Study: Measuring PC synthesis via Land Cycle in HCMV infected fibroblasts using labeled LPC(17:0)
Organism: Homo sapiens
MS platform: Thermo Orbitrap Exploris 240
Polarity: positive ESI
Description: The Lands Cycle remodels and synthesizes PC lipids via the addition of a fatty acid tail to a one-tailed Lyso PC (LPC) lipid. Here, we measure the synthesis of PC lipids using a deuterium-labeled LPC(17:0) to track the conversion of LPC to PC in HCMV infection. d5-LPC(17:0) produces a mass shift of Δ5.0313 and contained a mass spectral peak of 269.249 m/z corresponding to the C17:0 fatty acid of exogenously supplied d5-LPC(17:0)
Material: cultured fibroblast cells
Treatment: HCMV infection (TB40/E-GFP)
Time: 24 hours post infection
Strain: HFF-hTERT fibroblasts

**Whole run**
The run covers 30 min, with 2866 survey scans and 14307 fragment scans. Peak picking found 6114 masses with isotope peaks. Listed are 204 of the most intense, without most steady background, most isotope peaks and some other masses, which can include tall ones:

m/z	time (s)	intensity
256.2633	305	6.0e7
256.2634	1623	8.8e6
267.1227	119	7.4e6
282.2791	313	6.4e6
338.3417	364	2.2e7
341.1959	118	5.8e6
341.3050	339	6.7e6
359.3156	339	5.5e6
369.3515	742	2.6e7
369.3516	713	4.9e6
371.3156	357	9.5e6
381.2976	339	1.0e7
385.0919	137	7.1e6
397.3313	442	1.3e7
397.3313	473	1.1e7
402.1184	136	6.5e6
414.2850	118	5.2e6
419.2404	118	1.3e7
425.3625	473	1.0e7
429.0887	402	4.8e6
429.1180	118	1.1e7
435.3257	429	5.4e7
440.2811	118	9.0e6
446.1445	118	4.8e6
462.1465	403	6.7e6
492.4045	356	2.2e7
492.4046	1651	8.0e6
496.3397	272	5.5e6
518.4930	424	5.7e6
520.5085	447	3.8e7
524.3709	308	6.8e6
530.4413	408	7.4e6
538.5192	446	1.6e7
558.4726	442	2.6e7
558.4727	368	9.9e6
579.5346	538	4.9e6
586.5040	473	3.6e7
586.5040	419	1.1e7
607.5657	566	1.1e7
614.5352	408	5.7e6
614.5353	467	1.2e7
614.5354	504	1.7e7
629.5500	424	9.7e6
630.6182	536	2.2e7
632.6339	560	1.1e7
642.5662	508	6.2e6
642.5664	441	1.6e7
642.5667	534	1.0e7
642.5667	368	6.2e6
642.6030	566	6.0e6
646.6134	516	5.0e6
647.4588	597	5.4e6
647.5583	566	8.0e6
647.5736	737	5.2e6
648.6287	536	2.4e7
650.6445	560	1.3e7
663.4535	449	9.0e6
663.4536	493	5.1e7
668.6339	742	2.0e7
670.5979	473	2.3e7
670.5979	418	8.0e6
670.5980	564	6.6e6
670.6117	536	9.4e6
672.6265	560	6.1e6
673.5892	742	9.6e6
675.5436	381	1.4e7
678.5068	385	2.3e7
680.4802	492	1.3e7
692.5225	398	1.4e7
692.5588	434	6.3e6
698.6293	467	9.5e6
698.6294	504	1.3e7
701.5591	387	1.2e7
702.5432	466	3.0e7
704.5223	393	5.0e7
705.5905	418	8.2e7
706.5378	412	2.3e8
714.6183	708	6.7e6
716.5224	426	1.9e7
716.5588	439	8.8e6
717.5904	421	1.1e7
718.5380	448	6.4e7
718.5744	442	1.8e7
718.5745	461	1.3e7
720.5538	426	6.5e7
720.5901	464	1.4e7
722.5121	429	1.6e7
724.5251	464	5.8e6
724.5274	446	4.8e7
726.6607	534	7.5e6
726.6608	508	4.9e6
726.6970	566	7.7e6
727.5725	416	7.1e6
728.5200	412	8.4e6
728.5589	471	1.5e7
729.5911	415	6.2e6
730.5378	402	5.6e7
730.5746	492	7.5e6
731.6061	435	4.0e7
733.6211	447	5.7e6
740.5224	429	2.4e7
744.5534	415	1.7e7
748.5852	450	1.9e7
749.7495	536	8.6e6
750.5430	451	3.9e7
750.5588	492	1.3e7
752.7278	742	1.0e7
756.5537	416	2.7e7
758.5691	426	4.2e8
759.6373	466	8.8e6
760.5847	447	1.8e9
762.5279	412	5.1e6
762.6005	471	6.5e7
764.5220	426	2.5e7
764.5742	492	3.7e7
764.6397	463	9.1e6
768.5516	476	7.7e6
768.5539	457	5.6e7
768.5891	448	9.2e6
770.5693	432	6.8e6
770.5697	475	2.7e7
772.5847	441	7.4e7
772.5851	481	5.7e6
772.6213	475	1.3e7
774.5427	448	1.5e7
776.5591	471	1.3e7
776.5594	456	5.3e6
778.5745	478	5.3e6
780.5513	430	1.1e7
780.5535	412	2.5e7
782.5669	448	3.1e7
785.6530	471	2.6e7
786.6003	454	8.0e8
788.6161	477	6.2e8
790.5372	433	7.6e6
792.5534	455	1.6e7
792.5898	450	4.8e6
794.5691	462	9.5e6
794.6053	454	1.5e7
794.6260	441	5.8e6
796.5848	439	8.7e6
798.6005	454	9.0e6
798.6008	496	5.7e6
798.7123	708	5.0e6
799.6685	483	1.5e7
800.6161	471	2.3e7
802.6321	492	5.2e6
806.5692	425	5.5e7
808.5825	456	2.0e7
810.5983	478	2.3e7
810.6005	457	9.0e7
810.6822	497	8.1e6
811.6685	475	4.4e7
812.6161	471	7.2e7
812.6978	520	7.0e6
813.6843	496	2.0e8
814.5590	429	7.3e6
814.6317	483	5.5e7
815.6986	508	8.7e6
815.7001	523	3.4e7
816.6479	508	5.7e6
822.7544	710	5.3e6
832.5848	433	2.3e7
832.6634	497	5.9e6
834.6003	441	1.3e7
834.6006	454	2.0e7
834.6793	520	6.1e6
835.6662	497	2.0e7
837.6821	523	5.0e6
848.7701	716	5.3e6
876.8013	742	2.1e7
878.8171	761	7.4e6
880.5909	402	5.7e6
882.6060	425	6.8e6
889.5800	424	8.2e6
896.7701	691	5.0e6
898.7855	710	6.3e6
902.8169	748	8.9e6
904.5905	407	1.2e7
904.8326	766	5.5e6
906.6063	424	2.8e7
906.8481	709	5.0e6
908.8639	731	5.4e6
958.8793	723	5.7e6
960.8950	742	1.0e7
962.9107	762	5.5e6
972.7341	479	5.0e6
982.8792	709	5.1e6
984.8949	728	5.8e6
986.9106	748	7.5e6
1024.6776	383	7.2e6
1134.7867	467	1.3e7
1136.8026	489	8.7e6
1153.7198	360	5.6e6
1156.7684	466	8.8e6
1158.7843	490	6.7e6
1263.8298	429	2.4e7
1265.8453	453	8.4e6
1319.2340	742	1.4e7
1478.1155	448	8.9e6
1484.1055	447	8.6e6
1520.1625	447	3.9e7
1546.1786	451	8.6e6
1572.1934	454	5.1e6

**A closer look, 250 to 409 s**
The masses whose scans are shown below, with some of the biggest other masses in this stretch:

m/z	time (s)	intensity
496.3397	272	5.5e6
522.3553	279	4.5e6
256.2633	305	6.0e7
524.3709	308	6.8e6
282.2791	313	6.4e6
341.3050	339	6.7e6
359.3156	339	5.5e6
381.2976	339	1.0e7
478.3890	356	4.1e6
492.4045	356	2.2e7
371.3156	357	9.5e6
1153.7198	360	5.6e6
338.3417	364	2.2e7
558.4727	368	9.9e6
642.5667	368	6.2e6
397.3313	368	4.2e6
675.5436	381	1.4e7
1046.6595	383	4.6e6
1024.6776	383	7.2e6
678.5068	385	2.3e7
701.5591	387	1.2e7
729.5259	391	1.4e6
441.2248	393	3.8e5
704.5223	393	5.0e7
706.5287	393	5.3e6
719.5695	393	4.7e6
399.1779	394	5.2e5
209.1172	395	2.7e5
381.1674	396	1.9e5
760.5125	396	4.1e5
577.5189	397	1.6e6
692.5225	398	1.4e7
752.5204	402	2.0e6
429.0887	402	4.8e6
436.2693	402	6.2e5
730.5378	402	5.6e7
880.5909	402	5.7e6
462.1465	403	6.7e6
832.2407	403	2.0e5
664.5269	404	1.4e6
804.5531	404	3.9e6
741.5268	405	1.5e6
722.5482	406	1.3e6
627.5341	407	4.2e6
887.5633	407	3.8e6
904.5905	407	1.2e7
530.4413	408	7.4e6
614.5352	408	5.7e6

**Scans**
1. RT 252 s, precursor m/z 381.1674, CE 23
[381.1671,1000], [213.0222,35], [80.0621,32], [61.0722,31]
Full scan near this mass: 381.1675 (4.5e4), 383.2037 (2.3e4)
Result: Best ion formula, uncertain: C21H26NaO5+. This ion alone may not settle the call.

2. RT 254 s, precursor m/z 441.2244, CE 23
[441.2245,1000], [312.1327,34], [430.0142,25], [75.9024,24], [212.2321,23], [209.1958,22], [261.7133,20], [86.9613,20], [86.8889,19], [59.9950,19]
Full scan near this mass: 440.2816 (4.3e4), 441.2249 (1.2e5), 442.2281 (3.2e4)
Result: Best ion formula, uncertain: C24H34NaO6+. This ion alone may not settle the call.

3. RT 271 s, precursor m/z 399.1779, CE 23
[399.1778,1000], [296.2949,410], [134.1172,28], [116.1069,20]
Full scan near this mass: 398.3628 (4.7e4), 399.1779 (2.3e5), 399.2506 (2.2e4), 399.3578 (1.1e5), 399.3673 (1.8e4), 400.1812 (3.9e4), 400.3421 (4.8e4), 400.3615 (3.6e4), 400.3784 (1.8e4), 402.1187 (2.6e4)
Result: Best ion formula, uncertain: C21H28NaO6+. This ion alone may not settle the call.

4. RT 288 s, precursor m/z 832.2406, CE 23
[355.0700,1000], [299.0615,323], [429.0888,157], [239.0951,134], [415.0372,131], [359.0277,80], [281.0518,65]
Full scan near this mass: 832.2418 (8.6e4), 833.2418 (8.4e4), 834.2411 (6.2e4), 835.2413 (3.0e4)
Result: Reads as siloxane background ion. Confidence 0.95.

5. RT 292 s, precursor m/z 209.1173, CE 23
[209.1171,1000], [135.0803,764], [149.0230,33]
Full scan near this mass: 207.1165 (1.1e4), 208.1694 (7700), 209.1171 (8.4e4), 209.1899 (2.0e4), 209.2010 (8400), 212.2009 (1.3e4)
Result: Likely formula C12H16O3 ([M+H]+, ion C12H17O3+). Confidence 0.78.
Fragment ions: 209.1171 precursor; 135.0803 C9H11O+ (C3H6O2 lost)

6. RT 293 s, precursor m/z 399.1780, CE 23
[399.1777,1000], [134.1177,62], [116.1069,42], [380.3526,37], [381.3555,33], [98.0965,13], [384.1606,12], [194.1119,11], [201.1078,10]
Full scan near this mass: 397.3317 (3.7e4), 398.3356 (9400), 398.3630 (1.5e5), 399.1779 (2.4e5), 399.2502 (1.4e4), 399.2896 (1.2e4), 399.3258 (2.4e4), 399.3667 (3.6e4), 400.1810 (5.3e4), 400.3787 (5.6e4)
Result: Best ion formula, uncertain: C21H28NaO6+. This ion alone may not settle the call.

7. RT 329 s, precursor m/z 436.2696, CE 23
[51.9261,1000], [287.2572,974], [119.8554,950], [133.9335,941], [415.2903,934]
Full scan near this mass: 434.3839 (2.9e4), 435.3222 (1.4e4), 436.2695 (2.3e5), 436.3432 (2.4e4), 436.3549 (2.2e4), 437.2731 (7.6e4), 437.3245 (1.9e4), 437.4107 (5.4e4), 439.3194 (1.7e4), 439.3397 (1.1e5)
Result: Best ion formula, uncertain: C24H38NO6+. A better scan would help confirm this.

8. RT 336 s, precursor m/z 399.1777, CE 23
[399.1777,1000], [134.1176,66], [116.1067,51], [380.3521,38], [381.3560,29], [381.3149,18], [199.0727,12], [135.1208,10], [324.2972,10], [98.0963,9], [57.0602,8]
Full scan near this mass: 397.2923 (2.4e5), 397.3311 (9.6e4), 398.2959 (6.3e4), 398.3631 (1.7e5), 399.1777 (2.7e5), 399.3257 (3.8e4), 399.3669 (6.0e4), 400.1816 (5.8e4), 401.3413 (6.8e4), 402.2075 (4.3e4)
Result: Unknown.

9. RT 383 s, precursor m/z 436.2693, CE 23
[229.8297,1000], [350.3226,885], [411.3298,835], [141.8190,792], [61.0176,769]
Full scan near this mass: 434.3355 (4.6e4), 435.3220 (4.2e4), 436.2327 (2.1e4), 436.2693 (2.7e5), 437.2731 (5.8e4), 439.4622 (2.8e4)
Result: Best ion formula, uncertain: C24H38NO6+. Some main peaks are unassigned, so the spectrum may be mixed.

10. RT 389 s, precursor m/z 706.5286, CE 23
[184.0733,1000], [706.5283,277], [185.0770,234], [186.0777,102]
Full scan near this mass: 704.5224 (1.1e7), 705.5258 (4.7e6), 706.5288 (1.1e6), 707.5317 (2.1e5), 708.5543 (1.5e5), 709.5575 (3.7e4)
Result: Likely the lipid PC 30:1 (C38H74NO8P, [M+H]+). What was isolated is the M+2 isotope of that ion. Confidence 0.84.

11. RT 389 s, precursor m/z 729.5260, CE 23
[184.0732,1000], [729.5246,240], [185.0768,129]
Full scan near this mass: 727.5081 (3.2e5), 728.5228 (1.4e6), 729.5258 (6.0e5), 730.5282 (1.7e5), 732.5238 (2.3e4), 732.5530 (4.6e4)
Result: Lipid PC 32:3 (C40H74NO8P, [M+H]+); chains and positions are not fixed. What was isolated is the M+1 isotope of that ion. Confidence 0.90.

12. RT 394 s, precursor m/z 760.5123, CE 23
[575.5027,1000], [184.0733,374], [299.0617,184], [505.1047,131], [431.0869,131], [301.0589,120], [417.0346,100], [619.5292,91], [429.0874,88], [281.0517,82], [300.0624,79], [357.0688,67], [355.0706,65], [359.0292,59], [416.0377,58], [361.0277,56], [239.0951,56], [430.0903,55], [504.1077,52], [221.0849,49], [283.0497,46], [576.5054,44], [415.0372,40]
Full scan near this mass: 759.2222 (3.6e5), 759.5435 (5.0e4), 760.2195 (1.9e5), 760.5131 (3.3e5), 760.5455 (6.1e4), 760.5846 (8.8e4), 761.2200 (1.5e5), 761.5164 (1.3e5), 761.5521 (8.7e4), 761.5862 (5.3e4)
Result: Likely formula C40H74NO10P ([M+H]+, ion C40H75NO10P+). Confidence 0.80. Likely class: Glycerophospholipids. The spectrum may be mixed.
Fragment ions: 619.5292 C39H71O5+; 575.5027 C37H67O4+; 184.0733 C5H15NO4P+

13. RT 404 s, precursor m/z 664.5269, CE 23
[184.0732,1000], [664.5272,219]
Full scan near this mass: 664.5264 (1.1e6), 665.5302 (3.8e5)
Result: Likely the lipid PC O-28:0 (C36H74NO7P, [M+H]+). A better scan would help confirm this. Confidence 0.89.
Fragment ions: 664.5272 precursor; 184.0732 C5H15NO4P+

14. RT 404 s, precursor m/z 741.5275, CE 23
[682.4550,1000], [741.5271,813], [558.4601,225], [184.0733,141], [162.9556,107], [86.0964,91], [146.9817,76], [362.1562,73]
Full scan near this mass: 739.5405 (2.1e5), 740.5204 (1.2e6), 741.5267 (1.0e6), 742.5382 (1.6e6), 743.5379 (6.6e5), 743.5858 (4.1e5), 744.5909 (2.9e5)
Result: Neutral losses: C3H9N to 682.4550.

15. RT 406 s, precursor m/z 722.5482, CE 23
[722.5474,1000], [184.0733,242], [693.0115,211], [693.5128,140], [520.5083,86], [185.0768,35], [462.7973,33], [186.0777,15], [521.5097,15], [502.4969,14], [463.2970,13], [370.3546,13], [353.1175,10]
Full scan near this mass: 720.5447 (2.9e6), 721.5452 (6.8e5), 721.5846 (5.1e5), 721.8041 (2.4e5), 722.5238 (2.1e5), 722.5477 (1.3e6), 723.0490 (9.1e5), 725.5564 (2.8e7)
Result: Best ion formula, uncertain: C40H78NNaO6P+. This ion alone may not settle the call.

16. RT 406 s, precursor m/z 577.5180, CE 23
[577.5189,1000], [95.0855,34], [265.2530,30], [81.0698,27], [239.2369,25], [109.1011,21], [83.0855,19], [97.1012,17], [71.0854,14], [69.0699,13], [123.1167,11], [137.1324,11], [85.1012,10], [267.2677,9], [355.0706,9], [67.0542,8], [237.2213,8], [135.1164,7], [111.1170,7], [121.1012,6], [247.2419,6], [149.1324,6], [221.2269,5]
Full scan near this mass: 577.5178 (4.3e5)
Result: Likely formula C37H70O5 ([M+H-H2O]+, ion C37H69O4+). Confidence 0.94.
Fragment ions: 577.5189 precursor; 267.2677 C18H35O+; 265.2530 C18H33O+; 247.2419 C18H31+; 239.2369 C16H31O+; 237.2213 C16H29O+; 221.2269 C16H29+; 149.1324 C11H17+; 137.1324 C10H17+; 135.1164 C10H15+; 123.1167 C9H15+; 121.1012 C9H13+; 111.1170 C8H15+; 109.1011 C8H13+; 97.1012 C7H13+; 95.0855 C7H11+; 85.1012 C6H13+; 83.0855 C6H11+; 81.0698 C6H9+; 71.0854 C5H11+; 69.0699 C5H9+; 67.0542 C5H7+

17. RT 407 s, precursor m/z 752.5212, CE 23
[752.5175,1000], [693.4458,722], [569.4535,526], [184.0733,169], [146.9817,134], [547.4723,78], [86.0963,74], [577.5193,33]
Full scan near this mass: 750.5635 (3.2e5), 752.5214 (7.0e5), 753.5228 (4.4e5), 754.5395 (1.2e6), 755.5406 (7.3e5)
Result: Likely formula C40H76NO8P ([M+Na]+, ion C40H76NNaO8P+). Confidence 0.96. Likely class: Glycerophospholipids.
Fragment ions: 752.5175 precursor; 693.4458 C37H67NaO8P+ (C3H9N lost); 577.5193 C37H69O4+; 547.4723 C35H63O4+; 146.9817 C2H5NaO4P+; 86.0963 C5H12N+

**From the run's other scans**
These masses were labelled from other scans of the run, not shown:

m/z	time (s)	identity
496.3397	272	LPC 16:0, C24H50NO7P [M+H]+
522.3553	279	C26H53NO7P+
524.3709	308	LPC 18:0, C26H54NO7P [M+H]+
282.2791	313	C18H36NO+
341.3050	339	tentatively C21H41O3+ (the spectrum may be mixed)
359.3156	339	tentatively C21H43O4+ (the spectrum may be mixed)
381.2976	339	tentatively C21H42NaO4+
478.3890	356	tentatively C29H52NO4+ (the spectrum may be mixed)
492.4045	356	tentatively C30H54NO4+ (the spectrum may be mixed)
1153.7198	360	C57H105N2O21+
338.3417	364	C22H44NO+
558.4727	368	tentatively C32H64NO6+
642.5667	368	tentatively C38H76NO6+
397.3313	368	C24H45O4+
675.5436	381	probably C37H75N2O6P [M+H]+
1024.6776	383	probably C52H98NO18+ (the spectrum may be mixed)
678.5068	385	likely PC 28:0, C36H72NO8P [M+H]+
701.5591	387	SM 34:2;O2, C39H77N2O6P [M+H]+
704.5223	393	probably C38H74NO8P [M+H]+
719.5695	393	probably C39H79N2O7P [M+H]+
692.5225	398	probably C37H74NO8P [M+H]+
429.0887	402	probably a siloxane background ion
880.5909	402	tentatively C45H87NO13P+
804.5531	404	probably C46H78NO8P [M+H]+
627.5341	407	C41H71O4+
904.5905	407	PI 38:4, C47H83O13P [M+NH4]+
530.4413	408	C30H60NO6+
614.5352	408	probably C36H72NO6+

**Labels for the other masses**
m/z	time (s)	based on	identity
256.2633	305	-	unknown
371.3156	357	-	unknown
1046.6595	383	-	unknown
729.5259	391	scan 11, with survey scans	probably an isotope peak of 728.5228
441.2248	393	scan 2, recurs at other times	tentatively C24H34NaO6+ (perhaps background, or a peak's tail)
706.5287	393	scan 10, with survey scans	probably an isotope peak of 704.5223
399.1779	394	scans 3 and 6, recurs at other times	tentatively C21H28NaO6+ (perhaps background, or a peak's tail)
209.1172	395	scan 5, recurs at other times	probably C12H16O3 [M+H]+ (perhaps background, or a peak's tail)
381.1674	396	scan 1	tentatively C21H26NaO5+
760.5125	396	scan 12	probably C40H74NO10P [M+H]+ (the spectrum may be mixed)
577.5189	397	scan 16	probably C37H70O5 [M+H-H2O]+
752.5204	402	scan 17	probably C40H76NO8P [M+Na]+
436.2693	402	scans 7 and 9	tentatively C24H38NO6+
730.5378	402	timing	probably [M+H]+ of the molecule that gives 752.5204 (C40H76NO8P)
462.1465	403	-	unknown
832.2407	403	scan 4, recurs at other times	probably a siloxane background ion (perhaps background, or a peak's tail)
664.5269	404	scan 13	likely PC O-28:0, C36H74NO7P [M+H]+
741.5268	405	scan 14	unknown
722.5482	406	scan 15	tentatively C40H78NNaO6P+
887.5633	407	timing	probably [M+H]+ of the molecule that gives 904.5905 (PI 38:4)

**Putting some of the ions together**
- At 402 s, 2 masses probably come from one molecule, C40H76NO8P: 752.5204 [M+Na]+ and 730.5378 [M+H]+.
- At 407 s, 2 masses probably come from one molecule, PI 38:4 (C47H83O13P): 904.5905 [M+NH4]+ and 887.5633 [M+H]+.